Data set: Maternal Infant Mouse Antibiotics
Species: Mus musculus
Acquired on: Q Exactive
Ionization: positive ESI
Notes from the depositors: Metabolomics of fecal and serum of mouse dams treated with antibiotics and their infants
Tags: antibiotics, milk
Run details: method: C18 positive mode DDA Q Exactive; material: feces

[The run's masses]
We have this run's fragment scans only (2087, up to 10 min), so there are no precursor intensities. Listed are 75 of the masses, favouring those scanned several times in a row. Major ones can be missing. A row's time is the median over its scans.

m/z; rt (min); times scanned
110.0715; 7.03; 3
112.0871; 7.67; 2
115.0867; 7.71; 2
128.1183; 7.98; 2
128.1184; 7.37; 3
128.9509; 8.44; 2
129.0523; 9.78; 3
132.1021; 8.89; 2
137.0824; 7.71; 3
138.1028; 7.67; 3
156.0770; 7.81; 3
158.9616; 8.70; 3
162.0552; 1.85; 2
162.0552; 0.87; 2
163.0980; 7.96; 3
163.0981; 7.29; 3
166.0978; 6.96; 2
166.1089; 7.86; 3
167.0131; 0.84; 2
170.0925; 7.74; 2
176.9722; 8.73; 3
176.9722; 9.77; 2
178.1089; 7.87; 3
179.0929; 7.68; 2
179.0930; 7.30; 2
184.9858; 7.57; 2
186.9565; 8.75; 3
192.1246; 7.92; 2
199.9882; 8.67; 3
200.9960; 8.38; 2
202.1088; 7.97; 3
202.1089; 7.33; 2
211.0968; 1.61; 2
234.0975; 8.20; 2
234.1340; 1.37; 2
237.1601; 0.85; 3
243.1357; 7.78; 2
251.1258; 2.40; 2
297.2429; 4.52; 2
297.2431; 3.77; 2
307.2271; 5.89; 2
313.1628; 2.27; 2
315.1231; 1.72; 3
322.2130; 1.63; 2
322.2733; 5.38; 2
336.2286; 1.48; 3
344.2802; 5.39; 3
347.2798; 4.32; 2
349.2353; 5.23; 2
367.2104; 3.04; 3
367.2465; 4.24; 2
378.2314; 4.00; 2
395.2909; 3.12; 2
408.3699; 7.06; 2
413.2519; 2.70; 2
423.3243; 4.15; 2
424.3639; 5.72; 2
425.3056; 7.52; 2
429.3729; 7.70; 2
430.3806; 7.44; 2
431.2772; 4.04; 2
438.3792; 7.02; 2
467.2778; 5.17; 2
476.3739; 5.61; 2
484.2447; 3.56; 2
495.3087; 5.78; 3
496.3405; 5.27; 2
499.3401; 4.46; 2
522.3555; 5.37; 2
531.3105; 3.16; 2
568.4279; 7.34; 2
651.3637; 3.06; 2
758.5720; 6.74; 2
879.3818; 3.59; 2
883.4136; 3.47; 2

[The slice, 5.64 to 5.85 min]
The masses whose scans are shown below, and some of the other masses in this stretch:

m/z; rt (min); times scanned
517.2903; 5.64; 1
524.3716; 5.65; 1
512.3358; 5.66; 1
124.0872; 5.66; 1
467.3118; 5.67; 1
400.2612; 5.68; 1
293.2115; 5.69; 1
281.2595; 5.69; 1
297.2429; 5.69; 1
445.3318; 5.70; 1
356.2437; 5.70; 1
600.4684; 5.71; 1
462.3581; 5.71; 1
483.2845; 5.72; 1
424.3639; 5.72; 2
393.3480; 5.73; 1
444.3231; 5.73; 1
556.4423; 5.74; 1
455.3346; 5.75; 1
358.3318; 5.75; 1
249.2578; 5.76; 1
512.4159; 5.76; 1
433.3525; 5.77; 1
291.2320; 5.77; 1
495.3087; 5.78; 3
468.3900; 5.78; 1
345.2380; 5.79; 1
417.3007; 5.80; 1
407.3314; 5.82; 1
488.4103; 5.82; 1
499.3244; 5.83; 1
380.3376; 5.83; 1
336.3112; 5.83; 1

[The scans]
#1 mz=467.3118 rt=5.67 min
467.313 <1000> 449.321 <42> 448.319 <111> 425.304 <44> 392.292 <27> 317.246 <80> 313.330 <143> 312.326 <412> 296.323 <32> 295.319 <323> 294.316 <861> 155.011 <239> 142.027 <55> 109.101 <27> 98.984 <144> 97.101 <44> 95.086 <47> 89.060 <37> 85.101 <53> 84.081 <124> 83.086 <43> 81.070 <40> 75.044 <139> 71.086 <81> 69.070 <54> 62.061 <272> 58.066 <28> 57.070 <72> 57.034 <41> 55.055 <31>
By mass alone: 97.101 C7H13+, 95.086 C7H11+, 85.101 C6H13+, 84.081 C5H10N+, 83.086 C6H11+, 75.044 C3H7O2+, 71.086 C5H11+, 69.070 C5H9+, 62.061 C2H8NO+, 57.070 C4H9+.

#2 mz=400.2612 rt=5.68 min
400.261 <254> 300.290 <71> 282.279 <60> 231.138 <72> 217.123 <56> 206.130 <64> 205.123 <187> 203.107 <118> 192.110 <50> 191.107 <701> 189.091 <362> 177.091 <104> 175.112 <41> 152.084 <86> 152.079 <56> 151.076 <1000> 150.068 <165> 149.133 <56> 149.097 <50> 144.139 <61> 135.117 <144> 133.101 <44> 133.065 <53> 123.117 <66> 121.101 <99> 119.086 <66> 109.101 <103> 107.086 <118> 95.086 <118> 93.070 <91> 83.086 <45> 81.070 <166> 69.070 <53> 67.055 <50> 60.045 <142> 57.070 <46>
Candidate ion formulas, none certain: C21H39NO4P+, score 0.72. If C21H39NO4P+: peaks explained: 282.279 C18H36NO+, 175.112 C12H15O+, 149.133 C11H17+, 149.097 C10H13O+, 144.139 C8H18NO+, 135.117 C10H15+, 133.101 C10H13+, 133.065 C9H9O+, 123.117 C9H15+, 119.086 C9H11+, 109.101 C8H13+, 107.086 C8H11+, 95.086 C7H11+, 93.070 C7H9+, 83.086 C6H11+, 81.070 C6H9+, 69.070 C5H9+, 67.055 C5H7+, 60.045 C2H6NO+, 57.070 C4H9+.

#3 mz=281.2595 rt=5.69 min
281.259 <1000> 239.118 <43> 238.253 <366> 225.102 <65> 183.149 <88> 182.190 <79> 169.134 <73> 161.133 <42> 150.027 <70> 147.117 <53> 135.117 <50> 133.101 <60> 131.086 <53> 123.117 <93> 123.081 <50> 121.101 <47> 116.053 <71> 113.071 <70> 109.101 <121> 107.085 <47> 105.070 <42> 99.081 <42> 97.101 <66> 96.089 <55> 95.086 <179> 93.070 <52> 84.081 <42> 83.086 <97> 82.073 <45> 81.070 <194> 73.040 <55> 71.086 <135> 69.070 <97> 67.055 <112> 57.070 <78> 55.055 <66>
Tentative composition C17H33N2O+. A better scan would help confirm this. (p = 0.77).
Peak assignments: 281.259 = precursor; 238.253 = C16H32N+ loss of HNCO; 183.149 = C10H19N2O+ loss of C7H14; 182.190 = C12H24N+ loss of C5H9NO; 169.134 = C9H17N2O+; 147.117 = C11H15+; 135.117 = C10H15+; 133.101 = C10H13+; 131.086 = C10H11+; 123.117 = C9H15+; 123.081 = C8H11O+; 113.071 = C5H9N2O+; 109.101 = C8H13+; 107.085 = C8H11+; 105.070 = C8H9+; 99.081 = C6H11O+; 97.101 = C7H13+; 95.086 = C7H11+; 93.070 = C7H9+; 84.081 = C5H10N+; 83.086 = C6H11+; 81.070 = C6H9+; 73.040 = C2H5N2O+; 71.086 = C5H11+; 69.070 = C5H9+; 67.055 = C5H7+; 57.070 = C4H9+; 55.055 = C4H7+

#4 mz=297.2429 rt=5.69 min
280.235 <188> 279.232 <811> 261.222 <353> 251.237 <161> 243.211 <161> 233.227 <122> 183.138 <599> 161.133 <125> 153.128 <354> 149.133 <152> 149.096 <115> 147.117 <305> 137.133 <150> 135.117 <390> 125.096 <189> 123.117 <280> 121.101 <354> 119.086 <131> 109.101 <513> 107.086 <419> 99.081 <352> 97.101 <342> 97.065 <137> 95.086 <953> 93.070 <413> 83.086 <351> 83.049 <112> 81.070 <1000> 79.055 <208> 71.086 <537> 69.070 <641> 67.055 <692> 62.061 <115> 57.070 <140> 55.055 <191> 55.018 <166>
Tentatively the lipid FA 18:1;O2 (C18H34O4, [M+H-H2O]+). (p = 0.54).
Peak assignments: 279.232 = C18H31O2+ loss of H2O; 261.222 = C18H29O+ loss of 2 H2O; 251.237 = C17H31O+ loss of CH2O2; 243.211 = C18H27+ loss of 3 H2O; 233.227 = C17H29+ loss of CH2O2 + H2O; 183.138 = C11H19O2+; 161.133 = C12H17+; 153.128 = C10H17O+; 149.133 = C11H17+; 149.096 = C10H13O+; 147.117 = C11H15+; 137.133 = C10H17+; 135.117 = C10H15+; 125.096 = C8H13O+; 123.117 = C9H15+; 119.086 = C9H11+; 109.101 = C8H13+; 107.086 = C8H11+; 99.081 = C6H11O+; 97.101 = C7H13+; 97.065 = C6H9O+; 95.086 = C7H11+; 93.070 = C7H9+; 83.086 = C6H11+; 83.049 = C5H7O+; 81.070 = C6H9+; 79.055 = C6H7+; 71.086 = C5H11+; 69.070 = C5H9+; 67.055 = C5H7+; 57.070 = C4H9+; 55.055 = C4H7+; 55.018 = C3H3O+

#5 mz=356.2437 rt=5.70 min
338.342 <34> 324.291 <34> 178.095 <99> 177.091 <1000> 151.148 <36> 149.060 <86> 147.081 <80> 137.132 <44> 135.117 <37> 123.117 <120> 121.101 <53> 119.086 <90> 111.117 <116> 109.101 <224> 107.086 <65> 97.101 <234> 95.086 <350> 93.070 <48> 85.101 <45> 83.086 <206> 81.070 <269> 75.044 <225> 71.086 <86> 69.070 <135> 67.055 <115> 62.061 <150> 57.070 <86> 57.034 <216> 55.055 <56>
Likely Piperonyl butoxide, CCCCOCCOCCOCc1cc2c(cc1CCC)OCO2 or a close isomer (C19H30O5, [M+NH4]+). (p = 0.87).
Ranked candidates for C19H30O5 [M+NH4]+: Piperonyl butoxide, CCCCOCCOCCOCc1cc2c(cc1CCC)OCO2 0.45; CCCCC(O)(COCCO)Cc1cc2c(cc1CCC)OCO2 0.05; none of these 0.50
Peak assignments: 177.091 = C11H13O2+; 149.060 = C9H9O2+; 147.081 = C10H11O+; 137.132 = C10H17+; 123.117 = C9H15+; 119.086 = C9H11+; 111.117 = C8H15+; 109.101 = C8H13+; 107.086 = C8H11+; 97.101 = C7H13+; 95.086 = C7H11+; 93.070 = C7H9+; 85.101 = C6H13+; 83.086 = C6H11+; 81.070 = C6H9+; 75.044 = C3H7O2+; 71.086 = C5H11+; 69.070 = C5H9+; 67.055 = C5H7+; 57.070 = C4H9+; 57.034 = C3H5O+; 55.055 = C4H7+

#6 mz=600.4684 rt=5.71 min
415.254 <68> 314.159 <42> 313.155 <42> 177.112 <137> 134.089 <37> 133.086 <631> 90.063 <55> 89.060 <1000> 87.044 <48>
Likely Polidocanol, CCCCCCCCCCCCOCCOCCOCCOCCOCCOCCOCCOCCOCCO or a close isomer (C30H62O10, [M+NH4]+). (p = 0.85). Class: Organooxygen compounds.
Peak assignments: 415.254 = C18H39O10+; 177.112 = C8H17O4+; 133.086 = C6H13O3+; 89.060 = C4H9O2+; 87.044 = C4H7O2+

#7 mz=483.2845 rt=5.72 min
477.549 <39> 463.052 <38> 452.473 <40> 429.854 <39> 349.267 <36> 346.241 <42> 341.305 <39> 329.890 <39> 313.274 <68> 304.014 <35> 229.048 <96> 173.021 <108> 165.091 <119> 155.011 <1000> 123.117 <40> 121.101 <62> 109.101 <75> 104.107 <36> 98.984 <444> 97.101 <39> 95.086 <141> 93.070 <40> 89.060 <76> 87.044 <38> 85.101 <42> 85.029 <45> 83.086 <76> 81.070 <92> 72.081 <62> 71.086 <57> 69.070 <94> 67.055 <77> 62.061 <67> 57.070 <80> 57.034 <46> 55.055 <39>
By mass alone: 109.101 C8H13+, 95.086 C7H11+, 89.060 C4H9O2+, 83.086 C6H11+, 81.070 C6H9+, 72.081 C4H10N+, 71.086 C5H11+, 69.070 C5H9+, 67.055 C5H7+, 62.061 C2H8NO+, 57.070 C4H9+.

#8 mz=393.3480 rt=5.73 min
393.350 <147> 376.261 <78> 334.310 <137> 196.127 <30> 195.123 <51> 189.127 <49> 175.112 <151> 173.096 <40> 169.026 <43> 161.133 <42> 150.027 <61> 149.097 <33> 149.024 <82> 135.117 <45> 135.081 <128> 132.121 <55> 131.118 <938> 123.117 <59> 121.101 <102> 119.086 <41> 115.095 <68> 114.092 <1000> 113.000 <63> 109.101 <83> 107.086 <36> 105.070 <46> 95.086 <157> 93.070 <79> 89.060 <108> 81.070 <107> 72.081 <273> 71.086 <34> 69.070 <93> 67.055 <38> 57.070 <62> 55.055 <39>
Tentative composition C24H45N2O2+. (p = 0.70).
Peak assignments: 393.350 = precursor; 334.310 = C22H40NO+ loss of C2H5NO; 189.127 = C13H17O+; 175.112 = C12H15O+; 161.133 = C12H17+; 135.117 = C10H15+; 135.081 = C9H11O+; 131.118 = C6H15N2O+; 123.117 = C9H15+; 119.086 = C9H11+; 114.092 = C6H12NO+; 109.101 = C8H13+; 105.070 = C8H9+; 95.086 = C7H11+; 93.070 = C7H9+; 81.070 = C6H9+; 72.081 = C4H10N+; 69.070 = C5H9+; 57.070 = C4H9+

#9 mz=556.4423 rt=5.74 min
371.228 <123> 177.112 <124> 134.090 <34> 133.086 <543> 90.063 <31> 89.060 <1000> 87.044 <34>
Likely Octaethylene glycol monododecyl ether, CCCCCCCCCCCCOCCOCCOCCOCCOCCOCCOCCOCCO or a close isomer (C28H58O9, [M+NH4]+). (p = 0.74). Class: Organooxygen compounds.
Peak assignments: 371.228 = C16H35O9+; 177.112 = C8H17O4+; 133.086 = C6H13O3+; 89.060 = C4H9O2+

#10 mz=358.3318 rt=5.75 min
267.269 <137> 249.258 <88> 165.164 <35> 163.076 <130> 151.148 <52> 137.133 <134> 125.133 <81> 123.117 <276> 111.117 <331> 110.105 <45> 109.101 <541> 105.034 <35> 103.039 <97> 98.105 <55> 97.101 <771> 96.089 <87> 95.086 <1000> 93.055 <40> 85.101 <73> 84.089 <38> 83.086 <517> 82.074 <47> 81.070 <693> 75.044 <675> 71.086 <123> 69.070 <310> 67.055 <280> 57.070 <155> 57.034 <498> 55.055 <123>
Composition C21H44NO3+; not identified further. (p = 0.96).
Peak assignments: 267.269 = C18H35O+ loss of C3H9NO2; 249.258 = C18H33+; 151.148 = C11H19+; 137.133 = C10H17+; 125.133 = C9H17+; 123.117 = C9H15+; 111.117 = C8H15+; 109.101 = C8H13+; 103.039 = C4H7O3+; 97.101 = C7H13+; 95.086 = C7H11+; 93.055 = C3H9O3+; 85.101 = C6H13+; 83.086 = C6H11+; 81.070 = C6H9+; 75.044 = C3H7O2+; 71.086 = C5H11+; 69.070 = C5H9+; 67.055 = C5H7+; 57.070 = C4H9+; 57.034 = C3H5O+; 55.055 = C4H7+

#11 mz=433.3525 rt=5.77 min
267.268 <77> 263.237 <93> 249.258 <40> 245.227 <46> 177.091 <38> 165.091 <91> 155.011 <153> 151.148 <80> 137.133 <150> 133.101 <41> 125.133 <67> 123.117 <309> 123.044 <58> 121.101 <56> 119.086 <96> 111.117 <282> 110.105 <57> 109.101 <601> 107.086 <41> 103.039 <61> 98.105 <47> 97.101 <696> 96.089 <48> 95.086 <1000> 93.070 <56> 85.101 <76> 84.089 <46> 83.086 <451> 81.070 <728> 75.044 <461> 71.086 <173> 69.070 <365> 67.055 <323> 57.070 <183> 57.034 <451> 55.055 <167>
C24H49O6+; most likely C24H48O6 as [M+H]+. No structure assigned. (p = 0.74).
Peak assignments: 267.268 = C18H35O+; 165.091 = C10H13O2+; 151.148 = C11H19+; 137.133 = C10H17+; 133.101 = C10H13+; 125.133 = C9H17+; 123.117 = C9H15+; 123.044 = C7H7O2+; 119.086 = C9H11+; 111.117 = C8H15+; 109.101 = C8H13+; 107.086 = C8H11+; 103.039 = C4H7O3+; 97.101 = C7H13+; 95.086 = C7H11+; 93.070 = C7H9+; 85.101 = C6H13+; 83.086 = C6H11+; 81.070 = C6H9+; 75.044 = C3H7O2+; 71.086 = C5H11+; 69.070 = C5H9+; 67.055 = C5H7+; 57.070 = C4H9+; 57.034 = C3H5O+; 55.055 = C4H7+

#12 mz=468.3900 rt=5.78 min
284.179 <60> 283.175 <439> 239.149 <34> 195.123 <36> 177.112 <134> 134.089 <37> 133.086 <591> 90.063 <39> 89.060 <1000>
C24H54NO7+; most likely C24H50O7 as [M+NH4]+. No structure assigned. (p = 0.84). Class: Organooxygen compounds.
Ranked candidates for C24H50O7 [M+NH4]+: Hexaethylene glycol monododecyl ether, CCCCCCCCCCCCOCCOCCOCCOCCOCCOCCO 0.38; CCCCCCCCCCC(C)OCCOCCOCCOCCOCCOCCO (in silico) 0.05; none of these 0.57
Peak assignments: 283.175 = C12H27O7+

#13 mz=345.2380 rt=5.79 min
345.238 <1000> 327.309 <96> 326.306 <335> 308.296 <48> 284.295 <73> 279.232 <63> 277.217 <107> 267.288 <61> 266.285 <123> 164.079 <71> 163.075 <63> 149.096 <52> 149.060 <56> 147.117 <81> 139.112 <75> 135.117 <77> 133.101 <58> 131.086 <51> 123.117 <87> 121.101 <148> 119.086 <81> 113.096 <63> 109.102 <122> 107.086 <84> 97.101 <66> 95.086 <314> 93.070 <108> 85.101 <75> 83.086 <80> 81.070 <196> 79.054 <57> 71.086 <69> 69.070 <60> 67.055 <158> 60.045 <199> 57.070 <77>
By mass alone: 139.112 C9H15O+, 135.117 C10H15+, 133.101 C10H13+, 131.086 C10H11+, 123.117 C9H15+, 119.086 C9H11+, 113.096 C7H13O+, 109.102 C8H13+, 107.086 C8H11+, 97.101 C7H13+, 95.086 C7H11+, 93.070 C7H9+, 85.101 C6H13+, 83.086 C6H11+, 81.070 C6H9+, 79.054 C6H7+, 71.086 C5H11+, 69.070 C5H9+, 67.055 C5H7+, 60.045 C2H6NO+, 57.070 C4H9+.

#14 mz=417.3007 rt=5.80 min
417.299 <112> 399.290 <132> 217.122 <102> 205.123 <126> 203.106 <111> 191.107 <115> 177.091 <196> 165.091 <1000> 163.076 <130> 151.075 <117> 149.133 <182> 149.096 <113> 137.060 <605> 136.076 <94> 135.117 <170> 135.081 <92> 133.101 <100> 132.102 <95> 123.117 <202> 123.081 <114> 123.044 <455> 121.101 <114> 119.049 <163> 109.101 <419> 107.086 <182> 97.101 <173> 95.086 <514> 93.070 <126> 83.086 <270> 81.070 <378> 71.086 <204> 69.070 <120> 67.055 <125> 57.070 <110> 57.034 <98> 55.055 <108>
Tentative composition C26H41O4+. (p = 0.78).
Peak assignments: 417.299 = precursor; 399.290 = C26H39O3+ loss of H2O; 217.122 = C14H17O2+; 205.123 = C13H17O2+; 203.106 = C13H15O2+; 191.107 = C12H15O2+; 177.091 = C11H13O2+; 165.091 = C10H13O2+; 163.076 = C10H11O2+; 151.075 = C9H11O2+; 149.133 = C11H17+; 149.096 = C10H13O+; 137.060 = C8H9O2+; 135.117 = C10H15+; 135.081 = C9H11O+; 133.101 = C10H13+; 123.117 = C9H15+; 123.081 = C8H11O+; 123.044 = C7H7O2+; 119.049 = C8H7O+; 109.101 = C8H13+; 107.086 = C8H11+; 97.101 = C7H13+; 95.086 = C7H11+; 93.070 = C7H9+; 83.086 = C6H11+; 81.070 = C6H9+; 71.086 = C5H11+; 69.070 = C5H9+; 67.055 = C5H7+; 57.070 = C4H9+; 57.034 = C3H5O+; 55.055 = C4H7+

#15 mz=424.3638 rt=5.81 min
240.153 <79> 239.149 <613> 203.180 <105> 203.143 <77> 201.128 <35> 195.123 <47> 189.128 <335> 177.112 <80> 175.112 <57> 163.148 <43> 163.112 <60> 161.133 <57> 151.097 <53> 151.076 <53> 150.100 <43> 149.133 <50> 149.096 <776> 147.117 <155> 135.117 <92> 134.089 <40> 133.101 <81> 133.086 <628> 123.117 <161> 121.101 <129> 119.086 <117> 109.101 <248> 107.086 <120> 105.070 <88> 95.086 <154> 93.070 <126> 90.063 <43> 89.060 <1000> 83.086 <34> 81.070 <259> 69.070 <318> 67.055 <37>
[M+NH4]+ of C22H46O6; a weak lead is Laureth-5, CCCCCCCCCCCCOCCOCCOCCOCCOCCO or something close to it. (p = 0.69).
Ranked candidates for C22H46O6 [M+NH4]+: Laureth-5, CCCCCCCCCCCCOCCOCCOCCOCCOCCO 0.30; CCCCCCCCCCC(C)OCCOCCOCCOCCOCCO 0.11; none of these 0.59
Peak assignments: 239.149 = C10H23O6+; 203.180 = C15H23+; 203.143 = C14H19O+; 195.123 = C8H19O5+; 189.128 = C13H17O+; 175.112 = C12H15O+; 163.148 = C12H19+; 163.112 = C11H15O+; 161.133 = C12H17+; 151.097 = C6H15O4+; 151.076 = C9H11O2+; 149.133 = C11H17+; 149.096 = C10H13O+; 147.117 = C11H15+; 135.117 = C10H15+; 133.101 = C10H13+; 123.117 = C9H15+; 119.086 = C9H11+; 109.101 = C8H13+; 107.086 = C8H11+; 105.070 = C8H9+; 95.086 = C7H11+; 93.070 = C7H9+; 81.070 = C6H9+; 69.070 = C5H9+

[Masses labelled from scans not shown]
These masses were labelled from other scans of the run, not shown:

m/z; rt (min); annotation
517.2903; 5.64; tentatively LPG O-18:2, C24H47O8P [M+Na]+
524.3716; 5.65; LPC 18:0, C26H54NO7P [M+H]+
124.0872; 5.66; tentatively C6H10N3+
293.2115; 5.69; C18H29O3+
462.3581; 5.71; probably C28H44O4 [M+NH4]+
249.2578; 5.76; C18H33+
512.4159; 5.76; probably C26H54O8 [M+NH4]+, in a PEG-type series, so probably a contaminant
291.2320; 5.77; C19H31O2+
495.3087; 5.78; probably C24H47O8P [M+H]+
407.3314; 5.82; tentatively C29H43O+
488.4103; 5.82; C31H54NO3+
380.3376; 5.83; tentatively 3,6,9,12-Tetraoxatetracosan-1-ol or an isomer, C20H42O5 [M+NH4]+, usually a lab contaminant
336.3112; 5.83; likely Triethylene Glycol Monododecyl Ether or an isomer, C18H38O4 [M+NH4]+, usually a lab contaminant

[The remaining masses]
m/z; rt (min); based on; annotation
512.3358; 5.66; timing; probably [M+NH4]+ of the molecule that gives 517.2903 (tentatively LPG O-18:2)
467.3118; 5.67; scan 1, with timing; probably [M+Na]+ of the molecule that gives 462.3581 (C28H44O4)
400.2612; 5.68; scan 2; not assigned
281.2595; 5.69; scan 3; tentatively C17H33N2O+
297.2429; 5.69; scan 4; tentatively FA 18:1;O2, C18H34O4 [M+H-H2O]+
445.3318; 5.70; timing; probably [M+H]+ of the molecule that gives 462.3581 (C28H44O4)
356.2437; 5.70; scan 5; likely Piperonyl butoxide or an isomer, C19H30O5 [M+NH4]+
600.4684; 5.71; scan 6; likely Polidocanol or an isomer, C30H62O10 [M+NH4]+, usually a lab contaminant
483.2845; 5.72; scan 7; not assigned
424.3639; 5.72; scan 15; tentatively Laureth-5 or an isomer, C22H46O6 [M+NH4]+, usually a lab contaminant
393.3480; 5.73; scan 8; tentatively C24H45N2O2+
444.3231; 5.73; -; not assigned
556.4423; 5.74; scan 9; likely Octaethylene glycol monododecyl ether or an isomer, C28H58O9 [M+NH4]+, usually a lab contaminant
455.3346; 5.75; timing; probably [M+Na]+ of the molecule that gives 433.3525 (C24H48O6)
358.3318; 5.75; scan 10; C21H44NO3+
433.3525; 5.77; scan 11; probably C24H48O6 [M+H]+
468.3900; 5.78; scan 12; probably C24H50O7 [M+NH4]+, in a PEG-type series, so probably a contaminant
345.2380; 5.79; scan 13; not assigned
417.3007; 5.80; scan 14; tentatively C26H41O4+
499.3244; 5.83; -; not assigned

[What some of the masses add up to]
- At 5.64 min, 2 masses probably come from one molecule, tentatively LPG O-18:2 (C24H47O8P): 517.2903 [M+Na]+ and 512.3358 [M+NH4]+.
- At 5.71 min, 3 masses probably come from one molecule, C28H44O4: 462.3581 [M+NH4]+, 445.3318 [M+H]+ and 467.3118 [M+Na]+.
- At 5.77 min, 2 masses probably come from one molecule, C24H48O6: 433.3525 [M+H]+ and 455.3346 [M+Na]+.